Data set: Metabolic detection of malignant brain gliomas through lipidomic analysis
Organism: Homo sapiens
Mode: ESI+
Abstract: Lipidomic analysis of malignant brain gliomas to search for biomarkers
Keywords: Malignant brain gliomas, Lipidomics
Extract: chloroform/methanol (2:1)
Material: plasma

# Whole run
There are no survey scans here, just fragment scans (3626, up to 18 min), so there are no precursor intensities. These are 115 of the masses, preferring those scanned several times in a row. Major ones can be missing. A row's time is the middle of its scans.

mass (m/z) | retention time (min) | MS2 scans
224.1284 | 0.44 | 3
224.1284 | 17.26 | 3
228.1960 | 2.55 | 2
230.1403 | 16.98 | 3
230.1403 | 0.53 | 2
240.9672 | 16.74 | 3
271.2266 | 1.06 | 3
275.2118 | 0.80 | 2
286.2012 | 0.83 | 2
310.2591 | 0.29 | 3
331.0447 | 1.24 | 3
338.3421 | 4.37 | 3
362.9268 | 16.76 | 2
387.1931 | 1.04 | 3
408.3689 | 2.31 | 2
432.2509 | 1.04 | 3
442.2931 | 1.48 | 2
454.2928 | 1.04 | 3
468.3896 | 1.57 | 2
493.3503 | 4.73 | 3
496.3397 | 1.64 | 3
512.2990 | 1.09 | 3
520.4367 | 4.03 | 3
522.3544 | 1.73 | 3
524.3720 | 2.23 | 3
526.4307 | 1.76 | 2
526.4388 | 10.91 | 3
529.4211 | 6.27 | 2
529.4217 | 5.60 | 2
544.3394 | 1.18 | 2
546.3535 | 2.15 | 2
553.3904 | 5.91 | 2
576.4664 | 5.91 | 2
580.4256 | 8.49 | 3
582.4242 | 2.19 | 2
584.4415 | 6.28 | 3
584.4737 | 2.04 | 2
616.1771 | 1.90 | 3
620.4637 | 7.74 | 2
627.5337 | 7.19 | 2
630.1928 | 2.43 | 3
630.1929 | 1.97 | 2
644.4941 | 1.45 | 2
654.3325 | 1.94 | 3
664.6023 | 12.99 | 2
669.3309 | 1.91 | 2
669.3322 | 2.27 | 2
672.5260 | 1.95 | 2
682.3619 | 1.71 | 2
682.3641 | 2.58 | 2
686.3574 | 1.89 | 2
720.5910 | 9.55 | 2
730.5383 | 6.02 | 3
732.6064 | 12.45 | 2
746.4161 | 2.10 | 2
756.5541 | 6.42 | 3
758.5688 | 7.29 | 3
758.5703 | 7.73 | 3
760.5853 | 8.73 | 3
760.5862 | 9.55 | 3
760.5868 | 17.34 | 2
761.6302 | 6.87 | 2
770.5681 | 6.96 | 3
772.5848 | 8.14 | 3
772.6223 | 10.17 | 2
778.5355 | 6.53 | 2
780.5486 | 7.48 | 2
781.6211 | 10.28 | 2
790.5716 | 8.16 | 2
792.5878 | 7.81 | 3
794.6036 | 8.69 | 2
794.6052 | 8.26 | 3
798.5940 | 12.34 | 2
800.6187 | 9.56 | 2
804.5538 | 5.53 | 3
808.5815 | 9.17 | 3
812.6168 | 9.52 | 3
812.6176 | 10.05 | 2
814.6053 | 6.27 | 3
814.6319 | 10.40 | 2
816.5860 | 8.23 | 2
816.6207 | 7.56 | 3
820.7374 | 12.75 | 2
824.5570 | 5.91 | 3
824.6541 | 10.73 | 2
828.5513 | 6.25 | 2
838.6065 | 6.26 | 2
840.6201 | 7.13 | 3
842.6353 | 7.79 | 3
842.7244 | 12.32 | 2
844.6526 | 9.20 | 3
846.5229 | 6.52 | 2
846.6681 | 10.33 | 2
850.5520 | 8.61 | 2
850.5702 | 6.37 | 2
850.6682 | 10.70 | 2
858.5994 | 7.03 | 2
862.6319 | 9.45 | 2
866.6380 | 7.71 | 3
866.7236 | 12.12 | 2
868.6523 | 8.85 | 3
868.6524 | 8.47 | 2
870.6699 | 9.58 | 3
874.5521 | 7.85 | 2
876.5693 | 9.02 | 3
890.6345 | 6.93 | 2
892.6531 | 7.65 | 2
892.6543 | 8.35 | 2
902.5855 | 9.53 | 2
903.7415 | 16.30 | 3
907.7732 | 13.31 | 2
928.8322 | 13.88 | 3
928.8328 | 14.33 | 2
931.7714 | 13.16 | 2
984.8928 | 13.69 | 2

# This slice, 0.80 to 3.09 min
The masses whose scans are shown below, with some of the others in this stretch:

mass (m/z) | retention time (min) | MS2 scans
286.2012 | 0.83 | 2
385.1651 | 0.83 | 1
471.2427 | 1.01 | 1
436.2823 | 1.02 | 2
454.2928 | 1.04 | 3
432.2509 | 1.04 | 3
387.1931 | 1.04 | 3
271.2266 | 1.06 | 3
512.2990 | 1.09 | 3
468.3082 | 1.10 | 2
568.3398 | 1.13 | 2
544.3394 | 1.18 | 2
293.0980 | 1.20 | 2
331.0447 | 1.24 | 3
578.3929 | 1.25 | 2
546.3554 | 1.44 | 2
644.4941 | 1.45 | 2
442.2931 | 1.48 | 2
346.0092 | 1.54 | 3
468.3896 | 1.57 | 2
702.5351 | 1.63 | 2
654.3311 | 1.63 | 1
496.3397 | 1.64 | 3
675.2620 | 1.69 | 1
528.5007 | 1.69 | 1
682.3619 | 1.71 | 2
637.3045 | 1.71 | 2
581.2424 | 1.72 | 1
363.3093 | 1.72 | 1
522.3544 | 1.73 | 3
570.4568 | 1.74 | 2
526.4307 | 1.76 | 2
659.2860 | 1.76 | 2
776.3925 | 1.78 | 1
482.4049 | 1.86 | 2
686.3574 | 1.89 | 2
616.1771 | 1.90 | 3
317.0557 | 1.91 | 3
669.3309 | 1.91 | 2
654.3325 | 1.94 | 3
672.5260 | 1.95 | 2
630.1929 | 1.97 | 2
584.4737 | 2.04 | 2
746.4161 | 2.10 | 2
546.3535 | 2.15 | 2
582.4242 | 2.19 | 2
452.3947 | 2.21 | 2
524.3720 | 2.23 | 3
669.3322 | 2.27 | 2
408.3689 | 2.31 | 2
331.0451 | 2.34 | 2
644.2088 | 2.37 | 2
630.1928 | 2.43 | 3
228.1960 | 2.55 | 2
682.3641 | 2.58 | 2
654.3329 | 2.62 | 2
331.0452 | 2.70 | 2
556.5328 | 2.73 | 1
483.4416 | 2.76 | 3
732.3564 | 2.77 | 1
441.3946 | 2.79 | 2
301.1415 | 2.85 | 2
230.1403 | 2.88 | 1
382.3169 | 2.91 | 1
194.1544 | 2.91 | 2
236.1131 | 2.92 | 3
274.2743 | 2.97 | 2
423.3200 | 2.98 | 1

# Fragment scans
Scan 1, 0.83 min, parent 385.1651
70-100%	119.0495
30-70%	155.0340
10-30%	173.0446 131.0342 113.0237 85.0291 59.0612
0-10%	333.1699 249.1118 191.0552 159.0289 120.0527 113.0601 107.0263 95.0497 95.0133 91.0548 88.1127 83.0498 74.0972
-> Fragments with one fitting formula: 113.0237 C5H5O3+, 95.0497 C6H7O+, 95.0133 C5H3O2+, 85.0291 C4H5O2+, 83.0498 C5H7O+, 74.0972 C4H12N+, 59.0612 C2H7N2+. No formula scored well. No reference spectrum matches.

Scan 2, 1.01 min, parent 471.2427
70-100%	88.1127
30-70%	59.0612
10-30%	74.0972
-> Fragments with one fitting formula: 88.1127 C5H14N+, 74.0972 C4H12N+, 59.0612 C2H7N2+. Formula candidates: C33H31N2O+, score 0.30. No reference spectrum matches.

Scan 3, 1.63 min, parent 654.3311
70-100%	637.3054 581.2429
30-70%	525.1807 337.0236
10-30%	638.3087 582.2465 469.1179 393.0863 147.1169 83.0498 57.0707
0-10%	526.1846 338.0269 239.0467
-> Tentatively CC(C)(C)c1ccc(OP2(=O)OCC3(CO2)COP(=O)(Oc2ccc(C(C)(C)C)cc2C(C)(C)C)OC3)c(C(C)(C)C)c1 (C33H50O8P2, [M+NH4]+). A better scan would help confirm this. Confidence 0.60.
Peak assignments: 637.3054 C33H51O8P2+; 581.2429 C29H43O8P2+; 525.1807 C25H35O8P2+; 469.1179 C21H27O8P2+; 393.0863 C15H23O8P2+; 147.1169 C11H15+; 83.0498 C5H7O+; 57.0707 C4H9+
Chance of each structure for C33H50O8P2 [M+NH4]+: CC(C)(C)c1ccc(OP2(=O)OCC3(CO2)COP(=O)(Oc2ccc(C(C)(C)C)cc2C(C)(C)C)OC3)c(C(C)(C)C)c1: 60%; something else: 40%

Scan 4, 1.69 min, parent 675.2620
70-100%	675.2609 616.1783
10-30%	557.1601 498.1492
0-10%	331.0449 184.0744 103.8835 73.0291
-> Elutes with scan 3, and the two masses fit one molecule, C33H50O8P2, as [M+NH4]+ there and [M+K]+ here. So this ion is probably C33H50KO8P2+.

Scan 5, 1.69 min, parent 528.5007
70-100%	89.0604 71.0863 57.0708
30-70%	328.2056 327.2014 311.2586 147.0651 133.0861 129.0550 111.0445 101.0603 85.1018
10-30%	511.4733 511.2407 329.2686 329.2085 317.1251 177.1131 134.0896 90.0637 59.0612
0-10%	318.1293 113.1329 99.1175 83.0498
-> C32H66NO4+; most likely C32H62O4 as [M+NH4]+. No structure assigned. Confidence 0.76. Likely class: Fatty Acyls.
Peak assignments: 511.4733 C32H63O4+; 329.2686 C19H37O4+; 147.0651 C6H11O4+; 129.0550 C6H9O3+; 113.1329 C8H17+; 111.0445 C6H7O2+; 101.0603 C5H9O2+; 99.1175 C7H15+; 85.1018 C6H13+; 83.0498 C5H7O+; 71.0863 C5H11+; 57.0708 C4H9+
Chance of each structure for C32H62O4 [M+NH4]+: bis(11-methyldodecyl) hexanedioate, CC(C)CCCCCCCCCCOC(=O)CCCCC(=O)OCCCCCCCCCCC(C)C: 9%; ditridecyl hexanedioate, CCCCCCCCCCCCCOC(=O)CCCCC(=O)OCCCCCCCCCCCCC: 8%; something else: 83%

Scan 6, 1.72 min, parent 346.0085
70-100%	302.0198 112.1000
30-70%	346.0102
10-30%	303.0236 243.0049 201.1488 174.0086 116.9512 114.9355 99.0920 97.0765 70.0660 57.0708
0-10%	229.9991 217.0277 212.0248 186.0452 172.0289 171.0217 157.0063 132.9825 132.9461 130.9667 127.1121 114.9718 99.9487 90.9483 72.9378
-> Reads as iron adduct ion (FeC10H14N2O8+). Confidence 0.56.

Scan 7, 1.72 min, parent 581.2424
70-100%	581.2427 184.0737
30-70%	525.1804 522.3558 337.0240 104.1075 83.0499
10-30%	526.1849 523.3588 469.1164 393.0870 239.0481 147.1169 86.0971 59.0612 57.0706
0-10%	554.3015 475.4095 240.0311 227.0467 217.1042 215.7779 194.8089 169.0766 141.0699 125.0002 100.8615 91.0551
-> Neutral losses: C4H8 to 525.1804. Fragments with one fitting formula: 147.1169 C11H15+, 141.0699 C11H9+, 104.1075 C5H14NO+, 91.0551 C7H7+, 86.0971 C5H12N+, 83.0499 C5H7O+, 59.0612 C2H7N2+, 57.0706 C4H9+. No formula scored well. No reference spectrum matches.

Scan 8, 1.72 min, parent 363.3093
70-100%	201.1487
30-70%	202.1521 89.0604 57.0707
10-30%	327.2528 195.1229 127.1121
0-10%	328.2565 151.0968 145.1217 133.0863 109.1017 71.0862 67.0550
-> The ion is C20H43O5+. Much of the strong signal is not assigned to this ion.

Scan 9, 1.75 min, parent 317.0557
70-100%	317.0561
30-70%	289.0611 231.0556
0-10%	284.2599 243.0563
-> Neutral losses: CO to 289.0611, C2H2O3 to 243.0563, C3H2O3 to 231.0556. Formula candidates: C10H13N4O6S+, score 0.63. If right, neutral C10H12N4O6S, [M+H]+. Under C10H13N4O6S+: peaks explained: 289.0611 C9H13N4O5S+, 243.0563 C8H11N4O3S+, 231.0556 C7H11N4O3S+. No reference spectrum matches.

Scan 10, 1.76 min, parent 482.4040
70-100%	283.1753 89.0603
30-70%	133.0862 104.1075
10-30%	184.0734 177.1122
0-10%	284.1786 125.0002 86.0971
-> Ion formula probably C25H56NO7+. Confidence 0.76.
Peak assignments: 283.1753 C12H27O7+

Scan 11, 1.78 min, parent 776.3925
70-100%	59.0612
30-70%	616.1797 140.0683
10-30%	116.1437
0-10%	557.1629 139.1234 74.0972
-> Fragments with one fitting formula: 139.1234 C8H15N2+, 116.1437 C7H18N+, 59.0612 C2H7N2+. No formula scored well. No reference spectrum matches.

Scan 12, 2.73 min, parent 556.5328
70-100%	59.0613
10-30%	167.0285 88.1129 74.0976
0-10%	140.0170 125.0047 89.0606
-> Fragments with one fitting formula: 88.1129 C5H14N+, 74.0976 C4H12N+, 59.0613 C2H7N2+. No formula scored well. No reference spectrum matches.

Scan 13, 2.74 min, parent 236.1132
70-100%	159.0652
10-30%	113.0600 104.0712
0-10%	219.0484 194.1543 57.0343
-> [M+NH4]+ of C9H14O6; probably triacetin, CC(=O)OCC(COC(C)=O)OC(C)=O or a near isomer. Confidence 0.84.
Peak assignments: 159.0652 C7H11O4+; 113.0600 C6H9O2+; 57.0343 C3H5O+
Chance of each structure for C9H14O6 [M+NH4]+: triacetin, CC(=O)OCC(COC(C)=O)OC(C)=O: 42%; 1,1-diacetyloxypropan-2-yl acetate, CC(=O)OC(C)C(OC(C)=O)OC(C)=O: 4%; something else: 54%

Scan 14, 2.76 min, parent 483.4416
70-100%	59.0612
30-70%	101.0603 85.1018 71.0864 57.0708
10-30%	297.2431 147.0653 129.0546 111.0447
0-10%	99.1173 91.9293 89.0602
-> C30H59O4+; most likely C30H58O4 as [M+H]+. No structure assigned. A better scan would help confirm this. Confidence 0.91.
Peak assignments: 297.2431 C18H33O3+; 147.0653 C6H11O4+; 129.0546 C6H9O3+; 111.0447 C6H7O2+; 101.0603 C5H9O2+; 99.1173 C7H15+; 85.1018 C6H13+; 71.0864 C5H11+; 57.0708 C4H9+
Chance of each structure for C30H58O4 [M+H]+: bis(10-methylundecyl) hexanedioate, CC(C)CCCCCCCCCOC(=O)CCCCC(=O)OCCCCCCCCCC(C)C: 21%; didodecyl hexanedioate, CCCCCCCCCCCCOC(=O)CCCCC(=O)OCCCCCCCCCCCC: 8%; bis(2-ethyldecyl) hexanedioate, CCCCCCCCC(CC)COC(=O)CCCCC(=O)OCC(CC)CCCCCCCC: 4%; bis(2-butyloctyl) hexanedioate, CCCCCCC(CCCC)COC(=O)CCCCC(=O)OCC(CCCC)CCCCCC: 4%; something else: 63%

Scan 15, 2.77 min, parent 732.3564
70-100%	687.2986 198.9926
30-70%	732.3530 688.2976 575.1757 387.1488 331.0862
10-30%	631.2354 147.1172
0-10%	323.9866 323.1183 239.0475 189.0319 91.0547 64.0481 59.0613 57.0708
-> Neutral losses: C2H7N to 687.2986. Fragments with one fitting formula: 147.1172 C11H15+, 91.0547 C7H7+, 57.0708 C4H9+. No formula scored well. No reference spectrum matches.

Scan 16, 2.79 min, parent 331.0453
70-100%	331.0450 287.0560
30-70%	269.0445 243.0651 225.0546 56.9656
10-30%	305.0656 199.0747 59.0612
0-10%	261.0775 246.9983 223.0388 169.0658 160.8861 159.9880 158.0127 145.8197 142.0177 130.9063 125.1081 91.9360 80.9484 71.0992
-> Neutral losses: CO2 to 287.0560. Fragments with one fitting formula: 125.1081 C7H13N2+, 59.0612 C2H7N2+. No formula scored well. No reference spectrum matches.

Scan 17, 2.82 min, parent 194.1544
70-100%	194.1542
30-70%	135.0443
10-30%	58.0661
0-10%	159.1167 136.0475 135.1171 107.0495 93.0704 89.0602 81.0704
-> C12H20NO+; most likely C12H19NO as [M+H]+. No structure assigned.

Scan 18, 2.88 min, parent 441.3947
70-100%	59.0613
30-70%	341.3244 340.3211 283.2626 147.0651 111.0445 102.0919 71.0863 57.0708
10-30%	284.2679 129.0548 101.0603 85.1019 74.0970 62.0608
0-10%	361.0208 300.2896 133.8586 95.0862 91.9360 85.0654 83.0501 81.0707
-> The ion is C27H53O4+. A better scan would help confirm this.

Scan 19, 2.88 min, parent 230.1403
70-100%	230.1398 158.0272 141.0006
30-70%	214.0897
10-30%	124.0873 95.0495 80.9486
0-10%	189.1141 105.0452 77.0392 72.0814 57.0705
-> Ion formula probably C12H16N5+. The call may need more than this one scan. Much of the strong signal is not assigned to this ion.

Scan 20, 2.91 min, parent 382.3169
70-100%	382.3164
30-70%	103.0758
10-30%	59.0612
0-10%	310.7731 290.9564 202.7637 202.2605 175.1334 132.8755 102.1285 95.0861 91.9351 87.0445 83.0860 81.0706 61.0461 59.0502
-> Fragments with one fitting formula: 103.0758 C5H11O2+, 102.1285 C6H16N+, 95.0861 C7H11+, 87.0445 C4H7O2+, 83.0860 C6H11+, 81.0706 C6H9+, 59.0612 C2H7N2+, 59.0502 C3H7O+. Formula candidates: C20H40N5O2+, score 0.15. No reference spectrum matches.

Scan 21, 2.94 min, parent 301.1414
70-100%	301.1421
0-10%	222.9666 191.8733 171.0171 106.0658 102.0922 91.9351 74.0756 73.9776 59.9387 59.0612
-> The ion is C16H22NaO4+. May be an in-source fragment.

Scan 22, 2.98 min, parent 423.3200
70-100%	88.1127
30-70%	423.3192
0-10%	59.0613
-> Fragments with one fitting formula: 88.1127 C5H14N+, 59.0613 C2H7N2+. Formula candidates: C24H43N2O4+, score 0.28. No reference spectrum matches.

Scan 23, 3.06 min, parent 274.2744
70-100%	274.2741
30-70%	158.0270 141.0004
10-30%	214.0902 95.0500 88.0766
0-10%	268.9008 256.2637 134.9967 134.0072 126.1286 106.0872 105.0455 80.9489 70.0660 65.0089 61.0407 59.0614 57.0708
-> The ion is C16H36NO2+.

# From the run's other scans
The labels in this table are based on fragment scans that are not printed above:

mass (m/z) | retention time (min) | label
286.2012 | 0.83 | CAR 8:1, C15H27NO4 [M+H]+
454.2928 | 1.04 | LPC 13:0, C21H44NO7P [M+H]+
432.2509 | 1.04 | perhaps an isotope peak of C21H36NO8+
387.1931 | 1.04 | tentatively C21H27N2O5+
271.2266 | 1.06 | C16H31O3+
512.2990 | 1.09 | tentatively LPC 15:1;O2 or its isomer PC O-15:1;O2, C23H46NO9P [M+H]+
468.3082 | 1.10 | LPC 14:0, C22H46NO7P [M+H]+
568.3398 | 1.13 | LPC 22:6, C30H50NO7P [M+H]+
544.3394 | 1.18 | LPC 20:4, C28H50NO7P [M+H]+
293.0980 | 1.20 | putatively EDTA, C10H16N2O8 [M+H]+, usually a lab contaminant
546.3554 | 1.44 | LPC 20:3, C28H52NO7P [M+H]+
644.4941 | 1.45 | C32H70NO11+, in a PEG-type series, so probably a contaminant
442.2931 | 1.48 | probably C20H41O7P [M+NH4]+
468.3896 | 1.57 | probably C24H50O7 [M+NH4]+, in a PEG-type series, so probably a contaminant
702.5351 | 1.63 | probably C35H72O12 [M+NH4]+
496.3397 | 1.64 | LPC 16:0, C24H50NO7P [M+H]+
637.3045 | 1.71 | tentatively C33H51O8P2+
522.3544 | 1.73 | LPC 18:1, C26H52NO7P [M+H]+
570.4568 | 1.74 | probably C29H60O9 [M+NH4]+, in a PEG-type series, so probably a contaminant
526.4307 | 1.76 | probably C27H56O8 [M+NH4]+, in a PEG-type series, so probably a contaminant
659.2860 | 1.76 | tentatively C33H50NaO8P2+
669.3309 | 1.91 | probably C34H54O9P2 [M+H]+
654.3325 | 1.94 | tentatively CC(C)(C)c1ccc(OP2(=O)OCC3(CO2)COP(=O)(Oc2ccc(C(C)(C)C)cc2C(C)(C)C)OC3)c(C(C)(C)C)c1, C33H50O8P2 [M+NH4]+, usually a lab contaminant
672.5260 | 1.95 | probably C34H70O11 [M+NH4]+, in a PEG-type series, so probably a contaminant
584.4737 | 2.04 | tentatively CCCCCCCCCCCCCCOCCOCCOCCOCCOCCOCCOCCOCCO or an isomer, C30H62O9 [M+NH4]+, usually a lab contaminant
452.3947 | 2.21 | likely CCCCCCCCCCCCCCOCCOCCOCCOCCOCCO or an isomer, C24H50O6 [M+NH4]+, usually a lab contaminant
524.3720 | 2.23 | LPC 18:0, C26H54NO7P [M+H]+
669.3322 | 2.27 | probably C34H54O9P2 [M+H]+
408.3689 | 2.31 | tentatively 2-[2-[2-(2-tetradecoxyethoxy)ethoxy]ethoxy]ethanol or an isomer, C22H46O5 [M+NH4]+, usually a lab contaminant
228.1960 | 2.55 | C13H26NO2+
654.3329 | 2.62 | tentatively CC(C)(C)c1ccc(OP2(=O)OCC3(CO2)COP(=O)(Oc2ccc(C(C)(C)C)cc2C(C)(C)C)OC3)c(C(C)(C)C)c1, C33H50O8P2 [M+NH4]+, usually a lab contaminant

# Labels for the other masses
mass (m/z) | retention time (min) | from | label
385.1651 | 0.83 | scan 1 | unknown
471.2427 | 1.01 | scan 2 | unknown
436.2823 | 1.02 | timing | probably [M+H-H2O]+ of the molecule that gives 454.2928 (LPC 13:0)
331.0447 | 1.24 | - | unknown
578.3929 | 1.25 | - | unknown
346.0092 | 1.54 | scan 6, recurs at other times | probably an iron adduct ion (perhaps background, or a peak's tail)
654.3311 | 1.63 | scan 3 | tentatively CC(C)(C)c1ccc(OP2(=O)OCC3(CO2)COP(=O)(Oc2ccc(C(C)(C)C)cc2C(C)(C)C)OC3)c(C(C)(C)C)c1, C33H50O8P2 [M+NH4]+, usually a lab contaminant
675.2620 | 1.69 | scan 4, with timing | probably [M+K]+ of the molecule that gives 654.3311 (C33H50O8P2), usually a lab contaminant
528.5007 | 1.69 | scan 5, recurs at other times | probably C32H62O4 [M+NH4]+ (perhaps background, or a peak's tail)
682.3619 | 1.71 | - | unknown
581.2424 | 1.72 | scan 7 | unknown
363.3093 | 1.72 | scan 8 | probably C20H43O5+ (the spectrum may be mixed)
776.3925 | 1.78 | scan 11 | unknown
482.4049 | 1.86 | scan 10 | tentatively C25H56NO7+, in a PEG-type series, so probably a contaminant
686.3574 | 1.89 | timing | probably [M+NH4]+ of the molecule that gives 669.3309 (C34H54O9P2)
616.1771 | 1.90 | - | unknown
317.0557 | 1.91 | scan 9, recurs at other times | unknown (perhaps background, or a peak's tail)
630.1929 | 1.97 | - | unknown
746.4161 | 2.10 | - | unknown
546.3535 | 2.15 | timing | probably [M+Na]+ of the molecule that gives 524.3720 (LPC 18:0)
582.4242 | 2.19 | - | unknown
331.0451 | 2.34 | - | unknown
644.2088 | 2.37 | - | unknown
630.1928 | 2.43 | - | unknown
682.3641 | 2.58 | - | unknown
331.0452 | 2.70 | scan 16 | unknown
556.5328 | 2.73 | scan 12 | unknown
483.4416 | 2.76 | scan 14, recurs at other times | probably C30H58O4 [M+H]+ (perhaps background, or a peak's tail)
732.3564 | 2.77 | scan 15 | unknown
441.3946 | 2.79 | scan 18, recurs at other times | probably C27H53O4+ (perhaps background, or a peak's tail)
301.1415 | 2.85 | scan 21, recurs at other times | probably C16H22NaO4+ (perhaps background, or a peak's tail)
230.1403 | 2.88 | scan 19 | tentatively C12H16N5+ (the spectrum may be mixed)
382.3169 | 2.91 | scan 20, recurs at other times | unknown (perhaps background, or a peak's tail)
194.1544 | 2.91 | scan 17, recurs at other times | probably C12H19NO [M+H]+ (perhaps background, or a peak's tail)
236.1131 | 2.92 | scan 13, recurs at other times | likely triacetin or an isomer, C9H14O6 [M+NH4]+ (perhaps background, or a peak's tail)
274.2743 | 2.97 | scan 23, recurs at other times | probably C16H36NO2+ (perhaps background, or a peak's tail)
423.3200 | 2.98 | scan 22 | unknown

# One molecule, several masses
- At 1.04 min, 2 masses probably come from one molecule, LPC 13:0 (C21H44NO7P): 454.2928 [M+H]+ and 436.2823 [M+H-H2O]+.
- At 1.63 min, 2 masses probably come from one molecule, tentatively CC(C)(C)c1ccc(OP2(=O)OCC3(CO2)COP(=O)(Oc2ccc(C(C)(C)C)cc2C(C)(C)C)OC3)c(C(C)(C)C)c1 (C33H50O8P2), usually a lab contaminant: 654.3311 [M+NH4]+ and 675.2620 [M+K]+.
- At 1.91 min, 2 masses probably come from one molecule, C34H54O9P2: 669.3309 [M+H]+ and 686.3574 [M+NH4]+.
- At 2.23 min, 2 masses probably come from one molecule, LPC 18:0 (C26H54NO7P): 524.3720 [M+H]+ and 546.3535 [M+Na]+.